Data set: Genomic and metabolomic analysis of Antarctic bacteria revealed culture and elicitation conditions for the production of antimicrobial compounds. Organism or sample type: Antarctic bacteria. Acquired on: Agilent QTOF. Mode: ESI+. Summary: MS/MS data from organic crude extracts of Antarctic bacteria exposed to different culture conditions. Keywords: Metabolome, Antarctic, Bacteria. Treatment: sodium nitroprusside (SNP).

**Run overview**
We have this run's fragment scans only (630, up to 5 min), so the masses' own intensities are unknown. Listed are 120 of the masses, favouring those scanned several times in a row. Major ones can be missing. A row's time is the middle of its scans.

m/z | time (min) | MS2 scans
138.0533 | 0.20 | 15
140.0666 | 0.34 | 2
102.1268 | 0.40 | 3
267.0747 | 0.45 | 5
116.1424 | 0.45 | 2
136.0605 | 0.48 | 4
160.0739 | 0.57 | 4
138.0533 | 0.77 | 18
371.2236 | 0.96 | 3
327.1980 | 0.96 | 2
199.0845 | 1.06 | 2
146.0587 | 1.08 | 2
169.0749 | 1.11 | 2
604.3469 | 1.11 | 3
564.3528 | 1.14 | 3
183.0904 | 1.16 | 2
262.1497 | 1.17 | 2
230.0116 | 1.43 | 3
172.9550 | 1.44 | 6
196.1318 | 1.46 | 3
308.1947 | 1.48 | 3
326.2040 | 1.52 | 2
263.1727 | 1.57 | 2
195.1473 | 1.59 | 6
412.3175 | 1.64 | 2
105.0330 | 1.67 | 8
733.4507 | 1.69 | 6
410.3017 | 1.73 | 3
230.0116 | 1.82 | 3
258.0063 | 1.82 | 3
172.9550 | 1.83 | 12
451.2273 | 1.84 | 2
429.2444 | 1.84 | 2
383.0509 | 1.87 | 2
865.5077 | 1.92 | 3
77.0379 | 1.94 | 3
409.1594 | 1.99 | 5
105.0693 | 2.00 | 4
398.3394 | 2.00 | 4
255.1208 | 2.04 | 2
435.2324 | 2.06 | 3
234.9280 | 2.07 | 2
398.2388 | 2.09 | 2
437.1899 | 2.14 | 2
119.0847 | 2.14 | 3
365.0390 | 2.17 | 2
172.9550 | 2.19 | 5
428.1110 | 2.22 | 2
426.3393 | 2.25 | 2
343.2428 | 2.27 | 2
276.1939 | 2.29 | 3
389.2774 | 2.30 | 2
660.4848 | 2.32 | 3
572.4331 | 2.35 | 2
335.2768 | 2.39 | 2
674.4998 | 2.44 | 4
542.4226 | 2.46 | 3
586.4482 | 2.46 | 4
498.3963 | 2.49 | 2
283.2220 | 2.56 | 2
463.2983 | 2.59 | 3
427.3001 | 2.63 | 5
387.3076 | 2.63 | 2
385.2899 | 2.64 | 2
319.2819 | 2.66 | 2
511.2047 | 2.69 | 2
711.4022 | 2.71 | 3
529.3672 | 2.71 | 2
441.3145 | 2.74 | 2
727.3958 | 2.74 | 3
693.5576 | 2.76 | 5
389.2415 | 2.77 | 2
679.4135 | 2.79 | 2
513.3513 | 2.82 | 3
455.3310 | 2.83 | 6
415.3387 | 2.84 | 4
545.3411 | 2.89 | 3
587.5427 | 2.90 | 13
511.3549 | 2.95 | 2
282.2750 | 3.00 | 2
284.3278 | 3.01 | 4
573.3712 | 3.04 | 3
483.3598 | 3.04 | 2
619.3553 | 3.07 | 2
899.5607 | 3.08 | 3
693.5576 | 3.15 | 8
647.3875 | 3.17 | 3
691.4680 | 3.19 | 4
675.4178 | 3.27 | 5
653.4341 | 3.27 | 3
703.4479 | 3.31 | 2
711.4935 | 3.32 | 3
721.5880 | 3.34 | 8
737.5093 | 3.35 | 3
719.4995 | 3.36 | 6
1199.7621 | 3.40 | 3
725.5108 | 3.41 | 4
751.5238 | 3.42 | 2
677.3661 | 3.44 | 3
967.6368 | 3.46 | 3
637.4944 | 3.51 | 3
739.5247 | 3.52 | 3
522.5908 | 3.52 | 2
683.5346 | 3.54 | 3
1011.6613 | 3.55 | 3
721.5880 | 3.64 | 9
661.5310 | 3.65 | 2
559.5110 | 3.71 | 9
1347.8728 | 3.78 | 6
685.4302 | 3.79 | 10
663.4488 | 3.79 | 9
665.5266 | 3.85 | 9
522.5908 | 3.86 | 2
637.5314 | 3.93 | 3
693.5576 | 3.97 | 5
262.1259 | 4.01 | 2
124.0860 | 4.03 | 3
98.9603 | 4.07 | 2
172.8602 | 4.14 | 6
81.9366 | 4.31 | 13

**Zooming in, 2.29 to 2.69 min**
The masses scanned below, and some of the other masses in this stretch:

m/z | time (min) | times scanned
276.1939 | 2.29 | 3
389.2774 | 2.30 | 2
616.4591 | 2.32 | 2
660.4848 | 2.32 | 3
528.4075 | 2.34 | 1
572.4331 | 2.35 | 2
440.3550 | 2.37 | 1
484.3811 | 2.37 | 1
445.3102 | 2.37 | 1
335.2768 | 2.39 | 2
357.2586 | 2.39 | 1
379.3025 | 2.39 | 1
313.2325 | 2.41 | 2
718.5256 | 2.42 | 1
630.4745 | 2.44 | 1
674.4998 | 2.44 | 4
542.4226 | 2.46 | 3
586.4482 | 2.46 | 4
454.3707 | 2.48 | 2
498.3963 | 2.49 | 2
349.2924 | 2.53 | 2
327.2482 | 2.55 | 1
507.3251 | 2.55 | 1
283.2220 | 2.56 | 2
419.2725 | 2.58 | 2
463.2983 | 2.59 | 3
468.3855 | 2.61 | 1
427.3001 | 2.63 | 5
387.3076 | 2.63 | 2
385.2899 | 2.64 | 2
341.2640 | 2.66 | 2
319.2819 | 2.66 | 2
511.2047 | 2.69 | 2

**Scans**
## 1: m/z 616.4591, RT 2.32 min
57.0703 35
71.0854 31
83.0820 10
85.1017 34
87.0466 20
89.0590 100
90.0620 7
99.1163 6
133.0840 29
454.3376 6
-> Ion C30H66NO11+, likely [M+NH4]+ of C30H62O11; structure open.
Peak assignments:
57.0703: C4H9+
71.0854: C5H11+
85.1017: C6H13+
89.0590: C4H9O2+
99.1163: C7H15+
133.0840: C6H13O3+
454.3376: C22H48NO8+
Structure candidates for C30H62O11 [M+NH4]+, most likely first:
CCCCCCCCCCOCCOCCOCCOCCOCCOCCOCCOCCOCCOCCO: 0.46
not listed: 0.54

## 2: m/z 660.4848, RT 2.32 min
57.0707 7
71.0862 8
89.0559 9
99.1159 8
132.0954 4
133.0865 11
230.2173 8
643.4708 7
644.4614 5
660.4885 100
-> Ion formula probably C32H70NO12+.

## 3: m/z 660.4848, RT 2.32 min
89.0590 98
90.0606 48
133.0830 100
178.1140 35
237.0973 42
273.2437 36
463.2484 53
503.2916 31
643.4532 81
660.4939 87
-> Ion formula probably C32H70NO12+.

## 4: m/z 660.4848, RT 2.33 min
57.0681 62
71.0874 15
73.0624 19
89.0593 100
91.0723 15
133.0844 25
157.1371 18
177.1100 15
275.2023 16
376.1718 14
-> Ion formula probably C32H70NO12+.
Peak assignments:
57.0681: C4H9+
89.0593: C4H9O2+
133.0844: C6H13O3+
177.1100: C8H17O4+
275.2023: C18H27O2+
Structure candidates for C32H66O12 [M+NH4]+, most likely first:
CCCCCCCCCCOCCOCCOCCOCCOCCOCCOCCOCCOCCOCCOCCO: 0.38
not listed: 0.62

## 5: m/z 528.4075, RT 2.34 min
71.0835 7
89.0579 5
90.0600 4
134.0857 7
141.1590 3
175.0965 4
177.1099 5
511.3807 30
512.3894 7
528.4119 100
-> Tentatively CCCCCCCCCCOCCOCCOCCOCCOCCOCCOCCOCCO or a related isomer (C26H54O9, [M+NH4]+). This scan alone may not settle the call.
Peak assignments:
89.0579: C4H9O2+
175.0965: C8H15O4+
177.1099: C8H17O4+
511.3807: C26H55O9+
528.4119: C26H58NO9+ (precursor)

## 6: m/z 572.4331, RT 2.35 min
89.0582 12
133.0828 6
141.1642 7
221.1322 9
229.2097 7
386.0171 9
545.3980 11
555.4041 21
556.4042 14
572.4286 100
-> Ion formula probably C28H62NO10+.
Peak assignments:
89.0582: C4H9O2+
141.1642: C10H21+
221.1322: C17H17+
555.4041: C28H59O10+
556.4042: C27H58NO10+
572.4286: C28H62NO10+ (precursor)

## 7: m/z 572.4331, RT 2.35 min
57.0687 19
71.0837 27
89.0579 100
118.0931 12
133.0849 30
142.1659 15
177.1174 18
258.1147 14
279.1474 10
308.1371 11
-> Tentatively CCCCCCCCCCOCCOCCOCCOCCOCCOCCOCCOCCOCCO or a related isomer (C28H58O10, [M+NH4]+).
Peak assignments:
57.0687: C4H9+
71.0837: C5H11+
89.0579: C4H9O2+
133.0849: C6H13O3+

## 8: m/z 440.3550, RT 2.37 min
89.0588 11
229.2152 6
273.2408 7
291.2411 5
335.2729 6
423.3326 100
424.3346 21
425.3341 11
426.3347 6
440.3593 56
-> Ion C22H50NO7+, likely [M+NH4]+ of C22H46O7; structure open. Likely class: Organooxygen compounds. This scan alone may not settle the call.
Peak assignments:
89.0588: C4H9O2+
229.2152: C14H29O2+
423.3326: C22H47O7+
440.3593: C22H50NO7+ (precursor)
Structure candidates for C22H46O7 [M+NH4]+, most likely first:
CCCCCCCCCCOCCOCCOCCOCCOCCOCCO: 0.41
CC(C)CCCCCCCOCCOCCOCCOCCOCCOCCO: 0.05
not listed: 0.54

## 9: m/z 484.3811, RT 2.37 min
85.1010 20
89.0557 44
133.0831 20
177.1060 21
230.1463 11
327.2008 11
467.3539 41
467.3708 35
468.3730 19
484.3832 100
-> Ion formula probably C24H54NO8+. This scan alone may not settle the call.

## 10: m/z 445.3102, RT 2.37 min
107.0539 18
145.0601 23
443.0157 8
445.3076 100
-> Comes out with scan 8, and together they fit one molecule, C22H46O7, as [M+NH4]+ there and [M+Na]+ here. So this ion is probably C22H46NaO7+.

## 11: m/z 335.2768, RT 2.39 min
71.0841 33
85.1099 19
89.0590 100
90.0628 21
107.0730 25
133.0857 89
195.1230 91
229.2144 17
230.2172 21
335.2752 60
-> Tentatively 2-[2-[2-(2-decoxyethoxy)ethoxy]ethoxy]ethanol, CCCCCCCCCCOCCOCCOCCOCCO or a related isomer (C18H38O5, [M+H]+). Likely class: Organooxygen compounds.
Peak assignments:
71.0841: C5H11+
195.1230: C8H19O5+
229.2144: C14H29O2+
335.2752: C18H39O5+ (precursor)

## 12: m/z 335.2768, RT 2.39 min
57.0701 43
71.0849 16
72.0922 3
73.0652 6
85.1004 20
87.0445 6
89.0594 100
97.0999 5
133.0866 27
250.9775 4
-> Tentatively 2-[2-[2-(2-decoxyethoxy)ethoxy]ethoxy]ethanol, CCCCCCCCCCOCCOCCOCCOCCO or a related isomer (C18H38O5, [M+H]+). Likely class: Organooxygen compounds.
Peak assignments:
57.0701: C4H9+
71.0849: C5H11+
73.0652: C4H9O+
85.1004: C6H13+
87.0445: C4H7O2+
97.0999: C7H13+

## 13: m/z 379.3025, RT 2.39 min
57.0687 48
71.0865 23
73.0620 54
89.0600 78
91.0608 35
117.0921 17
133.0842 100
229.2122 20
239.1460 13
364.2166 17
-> Fragments with one fitting formula: 117.0921 C6H13O2+, 89.0600 C4H9O2+, 71.0865 C5H11+, 57.0687 C4H9+. Often a marker: 89.0600 (polyethylene glycol unit); isomers are possible. No confident formula. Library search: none.

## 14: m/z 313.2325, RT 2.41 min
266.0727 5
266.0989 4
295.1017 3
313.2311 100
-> The ion is C16H34NaO4+. This ion alone may not settle the call.

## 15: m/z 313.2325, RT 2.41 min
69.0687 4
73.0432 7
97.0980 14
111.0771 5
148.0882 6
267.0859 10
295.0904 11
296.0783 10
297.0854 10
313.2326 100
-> The ion is C16H34NaO4+. This ion alone may not settle the call.

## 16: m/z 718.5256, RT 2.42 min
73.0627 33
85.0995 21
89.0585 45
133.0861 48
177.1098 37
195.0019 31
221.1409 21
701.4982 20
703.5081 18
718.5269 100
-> Ion formula probably C35H76NO13+. This scan alone may not settle the call.
Peak assignments:
85.0995: C6H13+
89.0585: C4H9O2+
133.0861: C6H13O3+
177.1098: C8H17O4+
701.4982: C35H73O13+
718.5269: C35H76NO13+ (precursor)

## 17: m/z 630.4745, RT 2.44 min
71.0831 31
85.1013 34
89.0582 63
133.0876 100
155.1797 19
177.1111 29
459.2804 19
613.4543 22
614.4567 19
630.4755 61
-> Ion formula probably C31H68NO11+.
Peak assignments:
85.1013: C6H13+
89.0582: C4H9O2+
155.1797: C11H23+
177.1111: C8H17O4+
459.2804: C20H43O11+
613.4543: C31H65O11+
630.4755: C31H68NO11+ (precursor)

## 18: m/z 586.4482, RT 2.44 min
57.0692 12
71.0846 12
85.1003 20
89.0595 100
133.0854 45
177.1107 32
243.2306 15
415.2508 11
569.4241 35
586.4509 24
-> Tentatively CCCCCCCCCCCOCCOCCOCCOCCOCCOCCOCCOCCOCCO or a related isomer (C29H60O10, [M+NH4]+).
Peak assignments:
57.0692: C4H9+
71.0846: C5H11+
85.1003: C6H13+
89.0595: C4H9O2+
133.0854: C6H13O3+
177.1107: C8H17O4+
243.2306: C15H31O2+
415.2508: C18H39O10+
569.4241: C29H61O10+
586.4509: C29H64NO10+ (precursor)

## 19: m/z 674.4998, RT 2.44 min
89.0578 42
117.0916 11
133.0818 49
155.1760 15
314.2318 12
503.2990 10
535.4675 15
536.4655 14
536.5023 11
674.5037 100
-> The ion is C33H72NO12+. This scan alone may not settle the call.

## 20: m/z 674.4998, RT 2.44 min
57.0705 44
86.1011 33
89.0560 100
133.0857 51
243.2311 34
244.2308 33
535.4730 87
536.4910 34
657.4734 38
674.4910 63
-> Mass differences fit NH3 to 657.4734. Fragments with one fitting formula: 57.0705 C4H9+. No confident formula. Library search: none.

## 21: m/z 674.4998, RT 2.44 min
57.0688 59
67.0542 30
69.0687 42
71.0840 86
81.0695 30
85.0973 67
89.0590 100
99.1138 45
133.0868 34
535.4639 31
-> Tentatively CCCCCCCCCCCOCCOCCOCCOCCOCCOCCOCCOCCOCCOCCOCCO or a related isomer (C33H68O12, [M+NH4]+). This scan alone may not settle the call.
Peak assignments:
57.0688: C4H9+
67.0542: C5H7+
69.0687: C5H9+
71.0840: C5H11+
81.0695: C6H9+
89.0590: C4H9O2+
133.0868: C6H13O3+
Structure candidates for C33H68O12 [M+NH4]+, most likely first:
CCCCCCCCCCCOCCOCCOCCOCCOCCOCCOCCOCCOCCOCCOCCO: 0.36
not listed: 0.64

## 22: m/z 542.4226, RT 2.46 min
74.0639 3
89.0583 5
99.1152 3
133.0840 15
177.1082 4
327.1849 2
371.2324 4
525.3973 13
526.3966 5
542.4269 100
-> The ion is C27H60NO9+. Likely class: Organooxygen compounds.
Peak assignments:
89.0583: C4H9O2+
99.1152: C7H15+
133.0840: C6H13O3+
525.3973: C27H57O9+
526.3966: C26H56NO9+
542.4269: C27H60NO9+ (precursor)

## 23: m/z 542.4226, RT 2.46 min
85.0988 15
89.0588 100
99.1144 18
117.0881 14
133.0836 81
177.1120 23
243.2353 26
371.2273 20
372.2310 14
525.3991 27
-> Ion C27H60NO9+, likely [M+NH4]+ of C27H56O9; structure open. This scan alone may not settle the call.
Peak assignments:
89.0588: C4H9O2+
177.1120: C8H17O4+
371.2273: C16H35O9+
525.3991: C27H57O9+
Structure candidates for C27H56O9 [M+NH4]+, most likely first:
CCCCCCCCCCCOCCOCCOCCOCCOCCOCCOCCOCCO: 0.44
not listed: 0.56

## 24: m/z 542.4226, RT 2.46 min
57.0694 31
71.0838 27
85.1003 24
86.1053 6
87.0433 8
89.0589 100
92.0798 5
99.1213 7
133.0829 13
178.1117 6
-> Tentatively CCCCCCCCCCCOCCOCCOCCOCCOCCOCCOCCOCCO or a related isomer (C27H56O9, [M+NH4]+).
Peak assignments:
57.0694: C4H9+
71.0838: C5H11+
85.1003: C6H13+
87.0433: C4H7O2+
89.0589: C4H9O2+

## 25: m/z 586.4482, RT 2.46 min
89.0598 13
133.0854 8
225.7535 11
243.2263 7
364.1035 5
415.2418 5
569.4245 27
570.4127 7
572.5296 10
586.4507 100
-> Ion formula probably C29H64NO10+. This scan alone may not settle the call.

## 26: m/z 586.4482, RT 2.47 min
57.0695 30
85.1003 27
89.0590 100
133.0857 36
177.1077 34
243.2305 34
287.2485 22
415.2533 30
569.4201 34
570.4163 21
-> The ion is C29H64NO10+.
Peak assignments:
57.0695: C4H9+
85.1003: C6H13+
89.0590: C4H9O2+
133.0857: C6H13O3+
243.2305: C15H31O2+
415.2533: C18H39O10+
569.4201: C29H61O10+
570.4163: C28H60NO10+

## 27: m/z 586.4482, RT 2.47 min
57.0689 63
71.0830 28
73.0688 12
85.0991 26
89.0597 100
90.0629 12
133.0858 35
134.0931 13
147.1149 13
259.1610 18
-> Tentatively CCCCCCCCCCCOCCOCCOCCOCCOCCOCCOCCOCCOCCO or a related isomer (C29H60O10, [M+NH4]+).
Peak assignments:
57.0689: C4H9+
89.0597: C4H9O2+
133.0858: C6H13O3+
147.1149: C11H15+

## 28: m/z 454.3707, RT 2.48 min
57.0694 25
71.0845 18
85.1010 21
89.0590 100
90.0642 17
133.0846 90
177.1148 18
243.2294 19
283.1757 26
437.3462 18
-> Tentatively CCCCCCCCCCCOCCOCCOCCOCCOCCOCCO or a related isomer (C23H48O7, [M+NH4]+).
Peak assignments:
57.0694: C4H9+
71.0845: C5H11+
85.1010: C6H13+
89.0590: C4H9O2+
133.0846: C6H13O3+
243.2294: C15H31O2+
283.1757: C12H27O7+
437.3462: C23H49O7+

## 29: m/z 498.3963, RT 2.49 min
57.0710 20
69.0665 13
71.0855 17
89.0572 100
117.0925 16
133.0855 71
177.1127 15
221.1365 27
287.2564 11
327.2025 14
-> Ion formula probably C25H56NO8+.
Peak assignments:
57.0710: C4H9+
71.0855: C5H11+
133.0855: C6H13O3+
177.1127: C8H17O4+
221.1365: C10H21O5+
327.2025: C14H31O8+
Structure candidates for C25H52O8 [M+NH4]+, most likely first:
CCCCCCCCCCCOCCOCCOCCOCCOCCOCCOCCO: 0.38
CCCCCCCCCCCCOCC(O)COCCOCCOCCOCCOCCO: 0.06
not listed: 0.56

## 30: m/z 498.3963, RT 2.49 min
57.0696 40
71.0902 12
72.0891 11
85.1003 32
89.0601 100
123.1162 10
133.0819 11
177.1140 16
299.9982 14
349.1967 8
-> Tentatively CCCCCCCCCCCOCCOCCOCCOCCOCCOCCOCCO or a related isomer (C25H52O8, [M+NH4]+). Likely class: Organooxygen compounds.
Peak assignments:
57.0696: C4H9+
85.1003: C6H13+
89.0601: C4H9O2+
123.1162: C9H15+

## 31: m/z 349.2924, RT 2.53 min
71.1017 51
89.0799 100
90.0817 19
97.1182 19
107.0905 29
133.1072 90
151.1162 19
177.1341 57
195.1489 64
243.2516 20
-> The ion is C19H41O5+. This scan alone may not settle the call. Much of the strong signal is not assigned to this ion.

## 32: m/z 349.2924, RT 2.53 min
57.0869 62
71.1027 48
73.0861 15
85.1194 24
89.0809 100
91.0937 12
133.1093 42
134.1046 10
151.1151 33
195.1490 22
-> The ion is C19H41O5+. This scan alone may not settle the call. Much of the strong signal is not assigned to this ion.

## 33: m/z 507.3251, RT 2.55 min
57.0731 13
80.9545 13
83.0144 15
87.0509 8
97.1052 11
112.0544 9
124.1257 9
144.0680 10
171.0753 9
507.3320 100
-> Ion formula probably C27H48NaO7+. This ion alone may not settle the call.

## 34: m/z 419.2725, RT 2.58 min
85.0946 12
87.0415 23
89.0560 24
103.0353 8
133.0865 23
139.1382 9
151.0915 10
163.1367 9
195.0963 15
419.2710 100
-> No confident formula. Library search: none.

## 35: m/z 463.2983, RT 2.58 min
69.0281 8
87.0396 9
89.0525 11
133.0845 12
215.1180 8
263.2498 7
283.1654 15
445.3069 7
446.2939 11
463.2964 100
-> Ion formula probably C25H44NaO6+. This scan alone may not settle the call.

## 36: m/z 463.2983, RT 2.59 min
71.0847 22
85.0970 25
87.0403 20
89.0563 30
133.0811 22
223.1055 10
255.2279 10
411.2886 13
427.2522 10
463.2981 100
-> Ion formula probably C25H44NaO6+. This scan alone may not settle the call.

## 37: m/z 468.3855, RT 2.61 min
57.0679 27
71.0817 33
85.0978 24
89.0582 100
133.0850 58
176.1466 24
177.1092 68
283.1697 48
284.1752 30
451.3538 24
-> Ion formula probably C24H54NO7+. Much of the strong signal is not assigned to this ion.

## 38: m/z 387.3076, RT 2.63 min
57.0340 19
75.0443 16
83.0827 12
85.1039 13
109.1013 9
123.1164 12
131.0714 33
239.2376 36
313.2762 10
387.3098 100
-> Ion C22H43O5+, likely [M+H]+ of C22H42O5; structure open. This scan alone may not settle the call.
Peak assignments:
57.0340: C3H5O+
75.0443: C3H7O2+
109.1013: C8H13+
123.1164: C9H15+
131.0714: C6H11O3+
239.2376: C16H31O+
387.3098: C22H43O5+ (precursor)

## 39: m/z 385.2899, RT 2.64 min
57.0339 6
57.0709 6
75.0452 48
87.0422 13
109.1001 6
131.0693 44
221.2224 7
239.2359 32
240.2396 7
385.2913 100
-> Tentatively 3,6,9,12-Tetraoxatetracosan-1-ol, CCCCCCCCCCCCOCCOCCOCCOCCO or a related isomer (C20H42O5, [M+Na]+). This ion alone may not settle the call.
Peak assignments:
57.0339: C3H5O+
57.0709: C4H9+
75.0452: C3H7O2+
87.0422: C4H7O2+
109.1001: C8H13+
131.0693: C6H11O3+
239.2359: C16H31O+
385.2913: C20H42NaO5+ (precursor)

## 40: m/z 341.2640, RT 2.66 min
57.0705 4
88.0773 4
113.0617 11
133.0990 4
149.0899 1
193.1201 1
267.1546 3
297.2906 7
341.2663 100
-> The ion is C18H38NaO4+. This ion alone may not settle the call.

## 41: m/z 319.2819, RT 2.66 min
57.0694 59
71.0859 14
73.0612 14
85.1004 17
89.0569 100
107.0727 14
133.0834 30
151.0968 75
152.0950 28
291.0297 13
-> Ion formula probably C18H39O4+. This scan alone may not settle the call. Much of the strong signal is not assigned to this ion.

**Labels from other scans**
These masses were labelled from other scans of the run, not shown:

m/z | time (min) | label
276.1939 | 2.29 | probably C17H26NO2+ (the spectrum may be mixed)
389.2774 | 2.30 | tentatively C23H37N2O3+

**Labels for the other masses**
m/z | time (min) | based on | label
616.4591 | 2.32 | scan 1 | probably C30H62O11 [M+NH4]+, in a PEG-type series, so probably a contaminant
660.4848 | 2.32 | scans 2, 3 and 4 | tentatively C32H70NO12+, in a PEG-type series, so probably a contaminant
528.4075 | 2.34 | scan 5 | tentatively CCCCCCCCCCOCCOCCOCCOCCOCCOCCOCCOCCO or an isomer, C26H54O9 [M+NH4]+, usually a lab contaminant
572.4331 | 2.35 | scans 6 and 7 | tentatively CCCCCCCCCCOCCOCCOCCOCCOCCOCCOCCOCCOCCO or an isomer, C28H58O10 [M+NH4]+, usually a lab contaminant
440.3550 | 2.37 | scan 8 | probably C22H46O7 [M+NH4]+, in a PEG-type series, so probably a contaminant
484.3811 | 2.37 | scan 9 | tentatively C24H54NO8+, in a PEG-type series, so probably a contaminant
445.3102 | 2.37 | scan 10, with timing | probably [M+Na]+ of the molecule that gives 440.3550 (C22H46O7), in a PEG-type series, so probably a contaminant
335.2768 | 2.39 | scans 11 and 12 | tentatively 2-[2-[2-(2-decoxyethoxy)ethoxy]ethoxy]ethanol or an isomer, C18H38O5 [M+H]+, usually a lab contaminant
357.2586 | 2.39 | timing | probably [M+Na]+ of the molecule that gives 335.2768 (C18H38O5), usually a lab contaminant
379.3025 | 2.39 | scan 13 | unknown
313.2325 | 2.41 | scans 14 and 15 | probably C16H34NaO4+
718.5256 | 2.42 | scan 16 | tentatively C35H76NO13+, in a PEG-type series, so probably a contaminant
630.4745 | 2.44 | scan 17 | tentatively C31H68NO11+, in a PEG-type series, so probably a contaminant
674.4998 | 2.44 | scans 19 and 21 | tentatively CCCCCCCCCCCOCCOCCOCCOCCOCCOCCOCCOCCOCCOCCOCCO or an isomer, C33H68O12 [M+NH4]+, usually a lab contaminant
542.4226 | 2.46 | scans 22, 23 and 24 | tentatively CCCCCCCCCCCOCCOCCOCCOCCOCCOCCOCCOCCO or an isomer, C27H56O9 [M+NH4]+, usually a lab contaminant
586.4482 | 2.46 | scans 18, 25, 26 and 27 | tentatively CCCCCCCCCCCOCCOCCOCCOCCOCCOCCOCCOCCOCCO or an isomer, C29H60O10 [M+NH4]+, usually a lab contaminant
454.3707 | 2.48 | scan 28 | tentatively CCCCCCCCCCCOCCOCCOCCOCCOCCOCCO or an isomer, C23H48O7 [M+NH4]+, usually a lab contaminant
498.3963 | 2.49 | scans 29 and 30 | tentatively CCCCCCCCCCCOCCOCCOCCOCCOCCOCCOCCO or an isomer, C25H52O8 [M+NH4]+, usually a lab contaminant
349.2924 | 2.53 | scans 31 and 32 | probably C19H41O5+ (the spectrum may be mixed)
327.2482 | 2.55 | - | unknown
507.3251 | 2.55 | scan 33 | tentatively C27H48NaO7+
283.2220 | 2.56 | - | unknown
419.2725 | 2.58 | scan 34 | unknown
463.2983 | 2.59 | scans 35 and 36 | tentatively C25H44NaO6+
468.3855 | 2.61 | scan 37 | tentatively C24H54NO7+ (the spectrum may be mixed)
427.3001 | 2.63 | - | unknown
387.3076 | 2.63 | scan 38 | probably C22H42O5 [M+H]+
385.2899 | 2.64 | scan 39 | tentatively 3,6,9,12-Tetraoxatetracosan-1-ol or an isomer, C20H42O5 [M+Na]+, usually a lab contaminant
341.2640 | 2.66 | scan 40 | probably C18H38NaO4+
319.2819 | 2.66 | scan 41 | tentatively C18H39O4+ (the spectrum may be mixed)
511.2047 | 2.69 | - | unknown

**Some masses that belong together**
- At 2.37 min, 2 masses probably come from one molecule, C22H46O7, in a PEG-type series, so probably a contaminant: 440.3550 [M+NH4]+ and 445.3102 [M+Na]+.
- At 2.39 min, 2 masses probably come from one molecule, tentatively 2-[2-[2-(2-decoxyethoxy)ethoxy]ethoxy]ethanol or an isomer (C18H38O5), usually a lab contaminant: 335.2768 [M+H]+ and 357.2586 [M+Na]+.